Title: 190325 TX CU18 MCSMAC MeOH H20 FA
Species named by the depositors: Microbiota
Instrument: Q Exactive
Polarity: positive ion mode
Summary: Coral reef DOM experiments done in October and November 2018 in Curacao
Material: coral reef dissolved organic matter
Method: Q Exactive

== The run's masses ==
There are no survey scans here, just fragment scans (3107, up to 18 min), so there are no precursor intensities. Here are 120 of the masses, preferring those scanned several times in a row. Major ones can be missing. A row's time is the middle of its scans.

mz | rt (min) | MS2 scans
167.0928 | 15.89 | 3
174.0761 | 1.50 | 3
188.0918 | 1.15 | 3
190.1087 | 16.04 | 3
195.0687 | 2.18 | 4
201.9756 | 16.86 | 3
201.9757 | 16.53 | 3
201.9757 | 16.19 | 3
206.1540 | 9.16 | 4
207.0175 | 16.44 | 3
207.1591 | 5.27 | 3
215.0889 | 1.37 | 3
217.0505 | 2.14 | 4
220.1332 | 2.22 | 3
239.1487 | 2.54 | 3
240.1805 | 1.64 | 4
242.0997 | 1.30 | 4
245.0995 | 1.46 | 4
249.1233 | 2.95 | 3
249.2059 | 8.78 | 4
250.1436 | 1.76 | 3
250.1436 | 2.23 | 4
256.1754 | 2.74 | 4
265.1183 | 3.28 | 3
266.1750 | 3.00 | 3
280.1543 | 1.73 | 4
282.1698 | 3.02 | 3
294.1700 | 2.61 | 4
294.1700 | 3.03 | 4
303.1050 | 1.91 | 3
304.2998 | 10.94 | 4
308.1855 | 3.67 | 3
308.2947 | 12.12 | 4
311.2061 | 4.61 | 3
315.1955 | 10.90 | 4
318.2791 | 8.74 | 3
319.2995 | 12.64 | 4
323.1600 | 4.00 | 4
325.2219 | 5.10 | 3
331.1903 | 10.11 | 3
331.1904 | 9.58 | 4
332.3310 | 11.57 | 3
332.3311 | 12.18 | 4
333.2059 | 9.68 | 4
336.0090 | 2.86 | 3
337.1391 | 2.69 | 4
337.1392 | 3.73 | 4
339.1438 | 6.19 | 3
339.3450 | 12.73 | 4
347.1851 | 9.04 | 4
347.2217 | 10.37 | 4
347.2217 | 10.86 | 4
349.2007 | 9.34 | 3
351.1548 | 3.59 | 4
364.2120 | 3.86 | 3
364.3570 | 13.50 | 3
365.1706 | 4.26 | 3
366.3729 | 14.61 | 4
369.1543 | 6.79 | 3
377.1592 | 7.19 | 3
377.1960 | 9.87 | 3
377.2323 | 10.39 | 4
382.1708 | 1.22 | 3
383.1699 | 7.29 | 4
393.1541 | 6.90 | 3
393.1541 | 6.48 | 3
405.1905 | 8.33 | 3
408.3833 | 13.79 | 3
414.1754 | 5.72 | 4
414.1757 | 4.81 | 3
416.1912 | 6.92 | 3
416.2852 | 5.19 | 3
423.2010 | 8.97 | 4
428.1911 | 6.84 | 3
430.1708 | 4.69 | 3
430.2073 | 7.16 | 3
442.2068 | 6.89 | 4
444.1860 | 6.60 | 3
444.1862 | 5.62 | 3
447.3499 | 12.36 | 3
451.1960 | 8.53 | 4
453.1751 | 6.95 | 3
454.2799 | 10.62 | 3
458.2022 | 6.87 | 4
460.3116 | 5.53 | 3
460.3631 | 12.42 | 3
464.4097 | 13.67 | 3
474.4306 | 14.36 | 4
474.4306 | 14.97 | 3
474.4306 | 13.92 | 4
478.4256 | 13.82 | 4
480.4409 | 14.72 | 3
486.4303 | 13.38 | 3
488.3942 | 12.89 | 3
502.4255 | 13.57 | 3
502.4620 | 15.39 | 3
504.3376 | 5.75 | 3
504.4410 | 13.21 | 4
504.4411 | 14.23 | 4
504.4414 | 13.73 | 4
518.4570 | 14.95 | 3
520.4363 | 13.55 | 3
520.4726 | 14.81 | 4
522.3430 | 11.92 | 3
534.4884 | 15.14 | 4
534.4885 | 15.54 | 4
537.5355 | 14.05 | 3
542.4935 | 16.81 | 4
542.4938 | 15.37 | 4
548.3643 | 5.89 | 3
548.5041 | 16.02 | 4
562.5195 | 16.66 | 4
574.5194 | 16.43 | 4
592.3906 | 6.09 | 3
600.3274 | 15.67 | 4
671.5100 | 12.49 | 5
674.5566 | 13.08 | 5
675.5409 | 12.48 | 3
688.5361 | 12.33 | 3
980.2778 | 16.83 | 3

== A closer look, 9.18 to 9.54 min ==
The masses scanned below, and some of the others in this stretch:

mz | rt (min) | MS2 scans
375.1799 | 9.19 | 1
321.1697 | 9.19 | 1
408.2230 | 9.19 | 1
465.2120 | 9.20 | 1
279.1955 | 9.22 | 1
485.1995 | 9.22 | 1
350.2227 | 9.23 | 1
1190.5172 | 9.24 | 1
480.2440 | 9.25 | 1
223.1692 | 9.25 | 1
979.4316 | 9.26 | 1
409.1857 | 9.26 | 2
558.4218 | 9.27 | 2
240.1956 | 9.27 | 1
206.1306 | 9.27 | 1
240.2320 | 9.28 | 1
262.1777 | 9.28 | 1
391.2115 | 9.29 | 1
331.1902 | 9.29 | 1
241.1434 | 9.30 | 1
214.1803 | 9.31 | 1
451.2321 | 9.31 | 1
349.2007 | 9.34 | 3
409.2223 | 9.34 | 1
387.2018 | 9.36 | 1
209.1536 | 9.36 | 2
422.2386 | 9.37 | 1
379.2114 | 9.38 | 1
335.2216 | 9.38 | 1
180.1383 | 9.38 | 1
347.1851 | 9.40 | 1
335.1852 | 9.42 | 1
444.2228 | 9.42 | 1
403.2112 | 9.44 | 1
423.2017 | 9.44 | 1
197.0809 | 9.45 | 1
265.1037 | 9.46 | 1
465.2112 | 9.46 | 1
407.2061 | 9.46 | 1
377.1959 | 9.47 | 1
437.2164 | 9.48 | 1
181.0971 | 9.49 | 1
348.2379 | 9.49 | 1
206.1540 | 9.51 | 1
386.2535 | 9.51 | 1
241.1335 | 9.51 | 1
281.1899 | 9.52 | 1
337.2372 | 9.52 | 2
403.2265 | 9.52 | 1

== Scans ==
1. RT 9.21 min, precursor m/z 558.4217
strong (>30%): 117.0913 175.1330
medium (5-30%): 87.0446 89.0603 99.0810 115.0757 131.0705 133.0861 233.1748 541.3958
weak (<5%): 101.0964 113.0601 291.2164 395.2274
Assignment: [M+NH4]+ of C27H56O10; best candidate, uncertain: PPG (9), CC(O)COC(C)COC(C)COC(C)COC(C)COC(C)COC(C)COC(C)COC(C)CO. (p = 0.65).
Candidates for C27H56O10 [M+NH4]+, with the chance of each:
PPG (9), CC(O)COC(C)COC(C)COC(C)COC(C)COC(C)COC(C)COC(C)COC(C)CO 65%
none of these 35%
Peak assignments:
541.3958 C27H57O10+
291.2164 C15H31O5+
233.1748 C12H25O4+
175.1330 C9H19O3+
133.0861 C6H13O3+
131.0705 C6H11O3+
117.0913 C6H13O2+
115.0757 C6H11O2+
99.0810 C6H11O+
89.0603 C4H9O2+
87.0446 C4H7O2+

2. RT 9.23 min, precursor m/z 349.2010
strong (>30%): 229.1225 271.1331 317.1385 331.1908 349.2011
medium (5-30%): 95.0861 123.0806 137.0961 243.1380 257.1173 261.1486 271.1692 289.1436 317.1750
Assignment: C20H29O5+; most likely C20H28O5 as [M+H]+. No structure assigned. (p = 0.83).
Peak assignments:
349.2011 C20H29O5+ precursor
331.1908 C20H27O4+
317.1750 C19H25O4+
289.1436 C17H21O4+
271.1692 C18H23O2+
271.1331 C17H19O3+
261.1486 C16H21O3+
243.1380 C16H19O2+
229.1225 C15H17O2+
137.0961 C9H13O+
123.0806 C8H11O+
95.0861 C7H11+

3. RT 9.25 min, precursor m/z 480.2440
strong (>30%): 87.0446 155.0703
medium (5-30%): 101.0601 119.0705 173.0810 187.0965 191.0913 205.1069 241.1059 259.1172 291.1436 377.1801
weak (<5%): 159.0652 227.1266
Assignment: C21H38NO11+; most likely C21H34O11 as [M+NH4]+. No structure assigned. (p = 0.98).
Candidates for C21H34O11 [M+NH4]+, with the chance of each:
COC(=O)CC(C)OC(=O)CC(C)OC(=O)CC(C)OC(=O)CC(C)OC(=O)CC(C)O (in silico) 18%
none of these 82%
Peak assignments:
291.1436 C13H23O7+
205.1069 C9H17O5+
191.0913 C8H15O5+
187.0965 C9H15O4+
173.0810 C8H13O4+
159.0652 C7H11O4+
155.0703 C8H11O3+
119.0705 C5H11O3+
101.0601 C5H9O2+
87.0446 C4H7O2+

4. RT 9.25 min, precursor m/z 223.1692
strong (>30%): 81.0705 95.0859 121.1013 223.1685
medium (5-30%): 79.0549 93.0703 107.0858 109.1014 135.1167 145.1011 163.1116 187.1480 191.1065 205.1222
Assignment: Composition C14H23O2+; not identified further. (p = 1.00).
Peak assignments:
223.1685 C14H23O2+ precursor
187.1480 C14H19+
163.1116 C11H15O+
145.1011 C11H13+
135.1167 C10H15+
121.1013 C9H13+
109.1014 C8H13+
107.0858 C8H11+
95.0859 C7H11+
93.0703 C7H9+
81.0705 C6H9+
79.0549 C6H7+

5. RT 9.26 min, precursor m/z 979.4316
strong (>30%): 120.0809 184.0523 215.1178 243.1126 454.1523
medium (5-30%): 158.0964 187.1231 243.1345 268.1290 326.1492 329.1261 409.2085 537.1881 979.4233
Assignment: By mass alone: 158.0964 C11H12N+, 120.0809 C8H10N+. Possible markers: 120.0809 (phenylalanine immonium). Formula: undetermined. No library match.

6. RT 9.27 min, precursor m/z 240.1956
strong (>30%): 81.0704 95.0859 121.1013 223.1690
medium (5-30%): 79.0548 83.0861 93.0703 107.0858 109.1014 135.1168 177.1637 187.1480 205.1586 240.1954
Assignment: Composition C14H26NO2+; not identified further. (p = 0.99).
Peak assignments:
240.1954 C14H26NO2+ precursor
223.1690 C14H23O2+
205.1586 C14H21O+
187.1480 C14H19+
177.1637 C13H21+
135.1168 C10H15+
121.1013 C9H13+
109.1014 C8H13+
107.0858 C8H11+
95.0859 C7H11+
93.0703 C7H9+
83.0861 C6H11+
81.0704 C6H9+
79.0548 C6H7+

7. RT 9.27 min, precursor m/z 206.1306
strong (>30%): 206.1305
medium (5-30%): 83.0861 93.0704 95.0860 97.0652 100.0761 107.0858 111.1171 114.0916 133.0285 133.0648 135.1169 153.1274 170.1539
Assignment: Best ion formula, uncertain: C10H21ClNO+. (p = 0.80).
Peak assignments:
206.1305 C10H21ClNO+ precursor
170.1539 C10H20NO+
114.0916 C6H12NO+
111.1171 C8H15+
107.0858 C8H11+
100.0761 C5H10NO+
97.0652 C6H9O+
95.0860 C7H11+
93.0704 C7H9+
83.0861 C6H11+

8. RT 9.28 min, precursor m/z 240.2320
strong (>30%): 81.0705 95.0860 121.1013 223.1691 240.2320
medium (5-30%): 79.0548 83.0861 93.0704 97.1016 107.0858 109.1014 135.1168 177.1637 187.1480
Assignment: Composition C15H30NO+; not identified further. (p = 0.99).
Peak assignments:
240.2320 C15H30NO+ precursor
177.1637 C13H21+
121.1013 C9H13+
109.1014 C8H13+
107.0858 C8H11+
97.1016 C7H13+
95.0860 C7H11+
93.0704 C7H9+
83.0861 C6H11+
81.0705 C6H9+
79.0548 C6H7+

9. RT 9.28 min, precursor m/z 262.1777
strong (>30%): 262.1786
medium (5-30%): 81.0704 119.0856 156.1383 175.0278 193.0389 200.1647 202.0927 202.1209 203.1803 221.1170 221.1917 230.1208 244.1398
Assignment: Composition C14H25NNaO2+; not identified further. Another ion of the same compound would help confirm this. (p = 0.97).
Peak assignments:
262.1786 C14H25NNaO2+ precursor
202.1209 C11H17NNaO+
200.1647 C11H22NO2+
156.1383 C9H18NO+
119.0856 C9H11+
81.0704 C6H9+

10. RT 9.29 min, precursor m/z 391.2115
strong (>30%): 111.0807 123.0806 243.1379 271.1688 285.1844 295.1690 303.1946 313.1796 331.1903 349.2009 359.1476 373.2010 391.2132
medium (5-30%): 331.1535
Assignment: C22H31O6+; most likely C22H30O6 as [M+H]+. No structure assigned. (p = 0.91).
Peak assignments:
391.2132 C22H31O6+ precursor
373.2010 C22H29O5+
349.2009 C20H29O5+
331.1903 C20H27O4+
313.1796 C20H25O3+
295.1690 C20H23O2+
243.1379 C16H19O2+
123.0806 C8H11O+
111.0807 C7H11O+

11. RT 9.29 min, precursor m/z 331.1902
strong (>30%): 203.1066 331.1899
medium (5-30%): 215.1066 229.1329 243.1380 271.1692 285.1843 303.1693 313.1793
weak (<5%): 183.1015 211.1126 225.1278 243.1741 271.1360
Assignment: Comes out with scan 2, and the two masses fit one molecule, C20H28O5, as [M+H]+ there and [M+H-H2O]+ here. That would make the ion C20H27O4+.
Peak assignments:
331.1899 C20H27O4+ precursor
271.1692 C18H23O2+
243.1741 C17H23O+
243.1380 C16H19O2+
225.1278 C16H17O+
215.1066 C14H15O2+
211.1126 C15H15O+
203.1066 C13H15O2+
183.1015 C10H15O3+

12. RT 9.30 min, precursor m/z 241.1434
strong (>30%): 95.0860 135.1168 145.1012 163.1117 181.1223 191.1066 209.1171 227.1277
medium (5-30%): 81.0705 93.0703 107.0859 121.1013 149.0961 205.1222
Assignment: C13H21O4+; most likely C13H20O4 as [M+H]+. No structure assigned. (p = 0.89).
Peak assignments:
227.1277 C12H19O4+
209.1171 C12H17O3+
205.1222 C13H17O2+
191.1066 C12H15O2+
181.1223 C11H17O2+
163.1117 C11H15O+
149.0961 C10H13O+
145.1012 C11H13+
135.1168 C10H15+
121.1013 C9H13+
107.0859 C8H11+
95.0860 C7H11+
93.0703 C7H9+
81.0705 C6H9+

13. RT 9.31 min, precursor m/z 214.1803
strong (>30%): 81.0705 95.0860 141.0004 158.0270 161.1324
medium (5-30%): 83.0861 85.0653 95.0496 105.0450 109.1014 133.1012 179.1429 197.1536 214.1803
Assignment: Composition C12H24NO2+; not identified further. (p = 0.91).
Peak assignments:
214.1803 C12H24NO2+ precursor
197.1536 C12H21O2+
179.1429 C12H19O+
161.1324 C12H17+
133.1012 C10H13+
109.1014 C8H13+
95.0860 C7H11+
95.0496 C6H7O+
85.0653 C5H9O+
83.0861 C6H11+
81.0705 C6H9+

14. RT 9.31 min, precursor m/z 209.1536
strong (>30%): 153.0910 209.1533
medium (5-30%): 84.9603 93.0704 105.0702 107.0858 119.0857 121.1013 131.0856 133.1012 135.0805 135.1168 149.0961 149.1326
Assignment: Composition C13H21O2+; not identified further. (p = 1.00).
Peak assignments:
209.1533 C13H21O2+ precursor
153.0910 C9H13O2+
149.1326 C11H17+
149.0961 C10H13O+
135.1168 C10H15+
135.0805 C9H11O+
133.1012 C10H13+
131.0856 C10H11+
121.1013 C9H13+
119.0857 C9H11+
107.0858 C8H11+
105.0702 C8H9+
93.0704 C7H9+

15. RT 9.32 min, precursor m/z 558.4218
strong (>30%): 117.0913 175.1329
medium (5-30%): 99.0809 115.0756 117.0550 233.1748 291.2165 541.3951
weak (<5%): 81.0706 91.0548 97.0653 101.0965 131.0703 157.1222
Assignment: [M+NH4]+ of C27H56O10; best candidate, uncertain: PPG (9), CC(O)COC(C)COC(C)COC(C)COC(C)COC(C)COC(C)COC(C)COC(C)CO. (p = 0.65).
Candidates for C27H56O10 [M+NH4]+, with the chance of each:
PPG (9), CC(O)COC(C)COC(C)COC(C)COC(C)COC(C)COC(C)COC(C)COC(C)CO 65%
none of these 35%
Peak assignments:
541.3951 C27H57O10+
291.2165 C15H31O5+
233.1748 C12H25O4+
175.1329 C9H19O3+
117.0913 C6H13O2+
117.0550 C5H9O3+
115.0756 C6H11O2+
101.0965 C6H13O+
99.0809 C6H11O+

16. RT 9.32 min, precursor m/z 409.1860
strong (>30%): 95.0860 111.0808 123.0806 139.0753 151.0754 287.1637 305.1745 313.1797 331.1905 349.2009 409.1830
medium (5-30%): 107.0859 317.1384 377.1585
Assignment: Tentative formulas, best first: C21H29O8+ 0.70. If right, neutral C21H28O8, [M+H]+. Under C21H29O8+: fragments: 331.1905 C20H27O4+, 317.1384 C18H21O5+, 313.1797 C20H25O3+, 305.1745 C18H25O4+, 151.0754 C9H11O2+, 139.0753 C8H11O2+, 123.0806 C8H11O+, 111.0808 C7H11O+, 107.0859 C8H11+, 95.0860 C7H11+. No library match.

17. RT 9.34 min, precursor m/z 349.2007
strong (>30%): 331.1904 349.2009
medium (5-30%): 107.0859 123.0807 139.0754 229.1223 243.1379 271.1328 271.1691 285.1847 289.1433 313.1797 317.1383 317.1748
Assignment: Composition C20H29O5+; not identified further. (p = 0.99).
Peak assignments:
349.2009 C20H29O5+ precursor
331.1904 C20H27O4+
317.1748 C19H25O4+
313.1797 C20H25O3+
289.1433 C17H21O4+
285.1847 C19H25O2+
271.1691 C18H23O2+
271.1328 C17H19O3+
243.1379 C16H19O2+
229.1223 C15H17O2+
139.0754 C8H11O2+
123.0807 C8H11O+
107.0859 C8H11+

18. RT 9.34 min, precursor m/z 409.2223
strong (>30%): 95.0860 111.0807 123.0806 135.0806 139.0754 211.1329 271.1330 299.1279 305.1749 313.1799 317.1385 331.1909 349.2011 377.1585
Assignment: Best ion formula, uncertain: C22H33O7+. (p = 0.81).
Peak assignments:
349.2011 C20H29O5+
331.1909 C20H27O4+
313.1799 C20H25O3+
305.1749 C18H25O4+
211.1329 C12H19O3+
139.0754 C8H11O2+
135.0806 C9H11O+
123.0806 C8H11O+
111.0807 C7H11O+
95.0860 C7H11+

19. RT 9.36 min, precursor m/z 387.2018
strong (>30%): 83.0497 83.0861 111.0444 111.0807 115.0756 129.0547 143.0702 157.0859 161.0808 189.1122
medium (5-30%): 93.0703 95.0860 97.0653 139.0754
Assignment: Tentative formulas, best first: C19H31O8+ 0.81. If right, neutral C19H30O8, [M+H]+. Under C19H31O8+: assigned product ions: 189.1122 C9H17O4+, 161.0808 C7H13O4+, 157.0859 C8H13O3+, 143.0702 C7H11O3+, 139.0754 C8H11O2+, 129.0547 C6H9O3+, 115.0756 C6H11O2+, 111.0807 C7H11O+, 111.0444 C6H7O2+, 97.0653 C6H9O+, 95.0860 C7H11+, 93.0703 C7H9+, 83.0861 C6H11+, 83.0497 C5H7O+. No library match.

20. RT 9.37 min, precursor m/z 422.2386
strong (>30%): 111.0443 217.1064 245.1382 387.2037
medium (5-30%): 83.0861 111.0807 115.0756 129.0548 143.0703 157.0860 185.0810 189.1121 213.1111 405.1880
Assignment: C19H36NO9+; most likely C19H32O9 as [M+NH4]+. No structure assigned. (p = 0.97).
Peak assignments:
245.1382 C12H21O5+
189.1121 C9H17O4+
185.0810 C9H13O4+
157.0860 C8H13O3+
143.0703 C7H11O3+
129.0548 C6H9O3+
115.0756 C6H11O2+
111.0807 C7H11O+
111.0443 C6H7O2+
83.0861 C6H11+

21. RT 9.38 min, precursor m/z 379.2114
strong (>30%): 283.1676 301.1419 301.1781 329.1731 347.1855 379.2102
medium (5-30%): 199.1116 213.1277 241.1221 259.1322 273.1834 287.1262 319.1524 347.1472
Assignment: Best ion formula, uncertain: C21H31O6+. The call may need more than this one scan.

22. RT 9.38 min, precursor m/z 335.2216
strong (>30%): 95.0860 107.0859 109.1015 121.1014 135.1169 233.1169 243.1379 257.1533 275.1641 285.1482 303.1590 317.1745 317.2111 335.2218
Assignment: C20H31O4+; most likely C20H30O4 as [M+H]+. No structure assigned. (p = 0.73).
Peak assignments:
335.2218 C20H31O4+ precursor
317.2111 C20H29O3+
275.1641 C17H23O3+
257.1533 C17H21O2+
233.1169 C14H17O3+
135.1169 C10H15+
121.1014 C9H13+
109.1015 C8H13+
107.0859 C8H11+
95.0860 C7H11+

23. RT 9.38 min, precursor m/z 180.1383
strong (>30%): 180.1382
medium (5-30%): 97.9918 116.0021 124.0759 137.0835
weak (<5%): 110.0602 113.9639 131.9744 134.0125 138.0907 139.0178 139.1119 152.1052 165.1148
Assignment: Composition C11H18NO+; not identified further.

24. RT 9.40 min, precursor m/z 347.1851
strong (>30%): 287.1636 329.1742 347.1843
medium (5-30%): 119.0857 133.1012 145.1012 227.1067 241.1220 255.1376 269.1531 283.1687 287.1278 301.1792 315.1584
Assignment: Composition C20H27O5+; not identified further. (p = 1.00).
Peak assignments:
347.1843 C20H27O5+ precursor
287.1278 C17H19O4+
255.1376 C17H19O2+
241.1220 C16H17O2+
227.1067 C15H15O2+
145.1012 C11H13+
133.1012 C10H13+
119.0857 C9H11+

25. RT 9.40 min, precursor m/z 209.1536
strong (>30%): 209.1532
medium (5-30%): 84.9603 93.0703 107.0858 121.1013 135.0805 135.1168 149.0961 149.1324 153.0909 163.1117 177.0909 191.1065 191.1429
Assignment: Composition C13H21O2+; not identified further. (p = 1.00).
Peak assignments:
209.1532 C13H21O2+ precursor
191.1429 C13H19O+
163.1117 C11H15O+
153.0909 C9H13O2+
149.1324 C11H17+
149.0961 C10H13O+
135.1168 C10H15+
135.0805 C9H11O+
121.1013 C9H13+
107.0858 C8H11+
93.0703 C7H9+

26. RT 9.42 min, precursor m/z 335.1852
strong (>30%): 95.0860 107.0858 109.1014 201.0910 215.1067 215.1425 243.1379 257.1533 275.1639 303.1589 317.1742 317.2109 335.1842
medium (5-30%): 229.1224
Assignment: Composition C19H27O5+; not identified further. (p = 1.00).
Peak assignments:
335.1842 C19H27O5+ precursor
303.1589 C18H23O4+
275.1639 C17H23O3+
257.1533 C17H21O2+
243.1379 C16H19O2+
229.1224 C15H17O2+
215.1067 C14H15O2+
201.0910 C13H13O2+
109.1014 C8H13+
107.0858 C8H11+
95.0860 C7H11+

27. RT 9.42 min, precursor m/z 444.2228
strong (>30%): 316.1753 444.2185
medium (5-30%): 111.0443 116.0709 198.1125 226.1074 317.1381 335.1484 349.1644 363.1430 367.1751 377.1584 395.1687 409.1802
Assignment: Best ion formula, uncertain: C21H34NO9+. (p = 0.78).
Peak assignments:
367.1751 C19H27O7+
349.1644 C19H25O6+
316.1753 C15H26NO6+
226.1074 C11H16NO4+
198.1125 C10H16NO3+
116.0709 C5H10NO2+
111.0443 C6H7O2+

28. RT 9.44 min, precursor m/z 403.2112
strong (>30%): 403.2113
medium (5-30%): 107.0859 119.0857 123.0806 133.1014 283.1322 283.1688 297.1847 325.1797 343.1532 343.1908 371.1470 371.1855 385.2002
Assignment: Composition C23H31O6+; not identified further. (p = 0.99).
Peak assignments:
403.2113 C23H31O6+ precursor
371.1855 C22H27O5+
343.1908 C21H27O4+
325.1797 C21H25O3+
297.1847 C20H25O2+
133.1014 C10H13+
123.0806 C8H11O+
119.0857 C9H11+
107.0859 C8H11+

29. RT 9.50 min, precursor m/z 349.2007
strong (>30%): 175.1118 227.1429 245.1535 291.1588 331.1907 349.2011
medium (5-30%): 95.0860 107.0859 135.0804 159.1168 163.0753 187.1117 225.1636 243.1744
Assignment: C20H29O5+; most likely C20H28O5 as [M+H]+. No structure assigned. (p = 0.94).
Peak assignments:
349.2011 C20H29O5+ precursor
331.1907 C20H27O4+
291.1588 C17H23O4+
245.1535 C16H21O2+
243.1744 C17H23O+
227.1429 C16H19O+
225.1636 C17H21+
187.1117 C13H15O+
175.1118 C12H15O+
163.0753 C10H11O2+
159.1168 C12H15+
135.0804 C9H11O+
107.0859 C8H11+
95.0860 C7H11+

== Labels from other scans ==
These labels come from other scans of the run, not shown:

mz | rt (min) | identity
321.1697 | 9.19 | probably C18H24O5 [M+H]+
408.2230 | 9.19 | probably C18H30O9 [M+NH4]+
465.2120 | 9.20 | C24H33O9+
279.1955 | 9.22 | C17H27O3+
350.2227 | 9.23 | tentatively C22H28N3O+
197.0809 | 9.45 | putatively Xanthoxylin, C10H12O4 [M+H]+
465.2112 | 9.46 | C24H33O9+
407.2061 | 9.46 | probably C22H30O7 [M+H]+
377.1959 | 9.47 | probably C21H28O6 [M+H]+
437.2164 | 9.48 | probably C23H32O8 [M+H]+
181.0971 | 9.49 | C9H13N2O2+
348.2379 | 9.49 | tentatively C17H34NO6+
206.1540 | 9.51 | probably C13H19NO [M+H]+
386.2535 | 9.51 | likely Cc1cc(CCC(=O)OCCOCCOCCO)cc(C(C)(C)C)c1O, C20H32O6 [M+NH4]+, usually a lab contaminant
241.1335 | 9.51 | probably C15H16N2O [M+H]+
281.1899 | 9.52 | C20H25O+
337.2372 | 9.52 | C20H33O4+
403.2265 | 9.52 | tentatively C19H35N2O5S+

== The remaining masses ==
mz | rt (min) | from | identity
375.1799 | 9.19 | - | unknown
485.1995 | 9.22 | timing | probably [M+Na]+ of the molecule that gives 480.2440 (C21H34O11)
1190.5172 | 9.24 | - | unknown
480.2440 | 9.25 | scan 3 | probably C21H34O11 [M+NH4]+
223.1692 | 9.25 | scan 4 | C14H23O2+
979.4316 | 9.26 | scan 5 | unknown
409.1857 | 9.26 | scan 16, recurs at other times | unknown (perhaps background, or a peak's tail)
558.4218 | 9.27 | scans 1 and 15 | tentatively PPG (9), C27H56O10 [M+NH4]+, usually a lab contaminant
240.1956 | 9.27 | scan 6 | C14H26NO2+
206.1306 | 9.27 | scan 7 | tentatively C10H21ClNO+
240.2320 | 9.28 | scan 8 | C15H30NO+
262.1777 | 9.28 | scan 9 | probably C14H25NNaO2+
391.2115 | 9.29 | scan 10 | probably C22H30O6 [M+H]+
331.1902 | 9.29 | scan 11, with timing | probably [M+H-H2O]+ of the molecule that gives 349.2007 (C20H28O5)
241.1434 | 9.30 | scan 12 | probably C13H20O4 [M+H]+
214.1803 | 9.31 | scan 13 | C12H24NO2+
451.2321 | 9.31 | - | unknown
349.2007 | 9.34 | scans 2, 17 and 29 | probably C20H28O5 [M+H]+
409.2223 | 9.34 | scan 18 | tentatively C22H33O7+
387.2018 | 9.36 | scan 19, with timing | probably [M+H-H2O]+ of the molecule that gives 422.2386 (C19H32O9)
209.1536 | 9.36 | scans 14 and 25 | C13H21O2+
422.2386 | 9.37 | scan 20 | probably C19H32O9 [M+NH4]+
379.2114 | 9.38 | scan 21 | tentatively C21H31O6+
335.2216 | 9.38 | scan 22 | probably C20H30O4 [M+H]+
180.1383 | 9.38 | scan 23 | probably C11H18NO+
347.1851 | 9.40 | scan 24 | C20H27O5+
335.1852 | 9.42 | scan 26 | C19H27O5+
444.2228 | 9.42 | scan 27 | tentatively C21H34NO9+
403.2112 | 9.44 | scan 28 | C23H31O6+
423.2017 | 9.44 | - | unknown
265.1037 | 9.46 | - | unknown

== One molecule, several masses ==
- At 9.25 min, 2 masses probably come from one molecule, C21H34O11: 480.2440 [M+NH4]+ and 485.1995 [M+Na]+.
- At 9.34 min, 2 masses probably come from one molecule, C20H28O5: 349.2007 [M+H]+ and 331.1902 [M+H-H2O]+.
- At 9.37 min, 2 masses probably come from one molecule, C19H32O9: 422.2386 [M+NH4]+ and 387.2018 [M+H-H2O]+.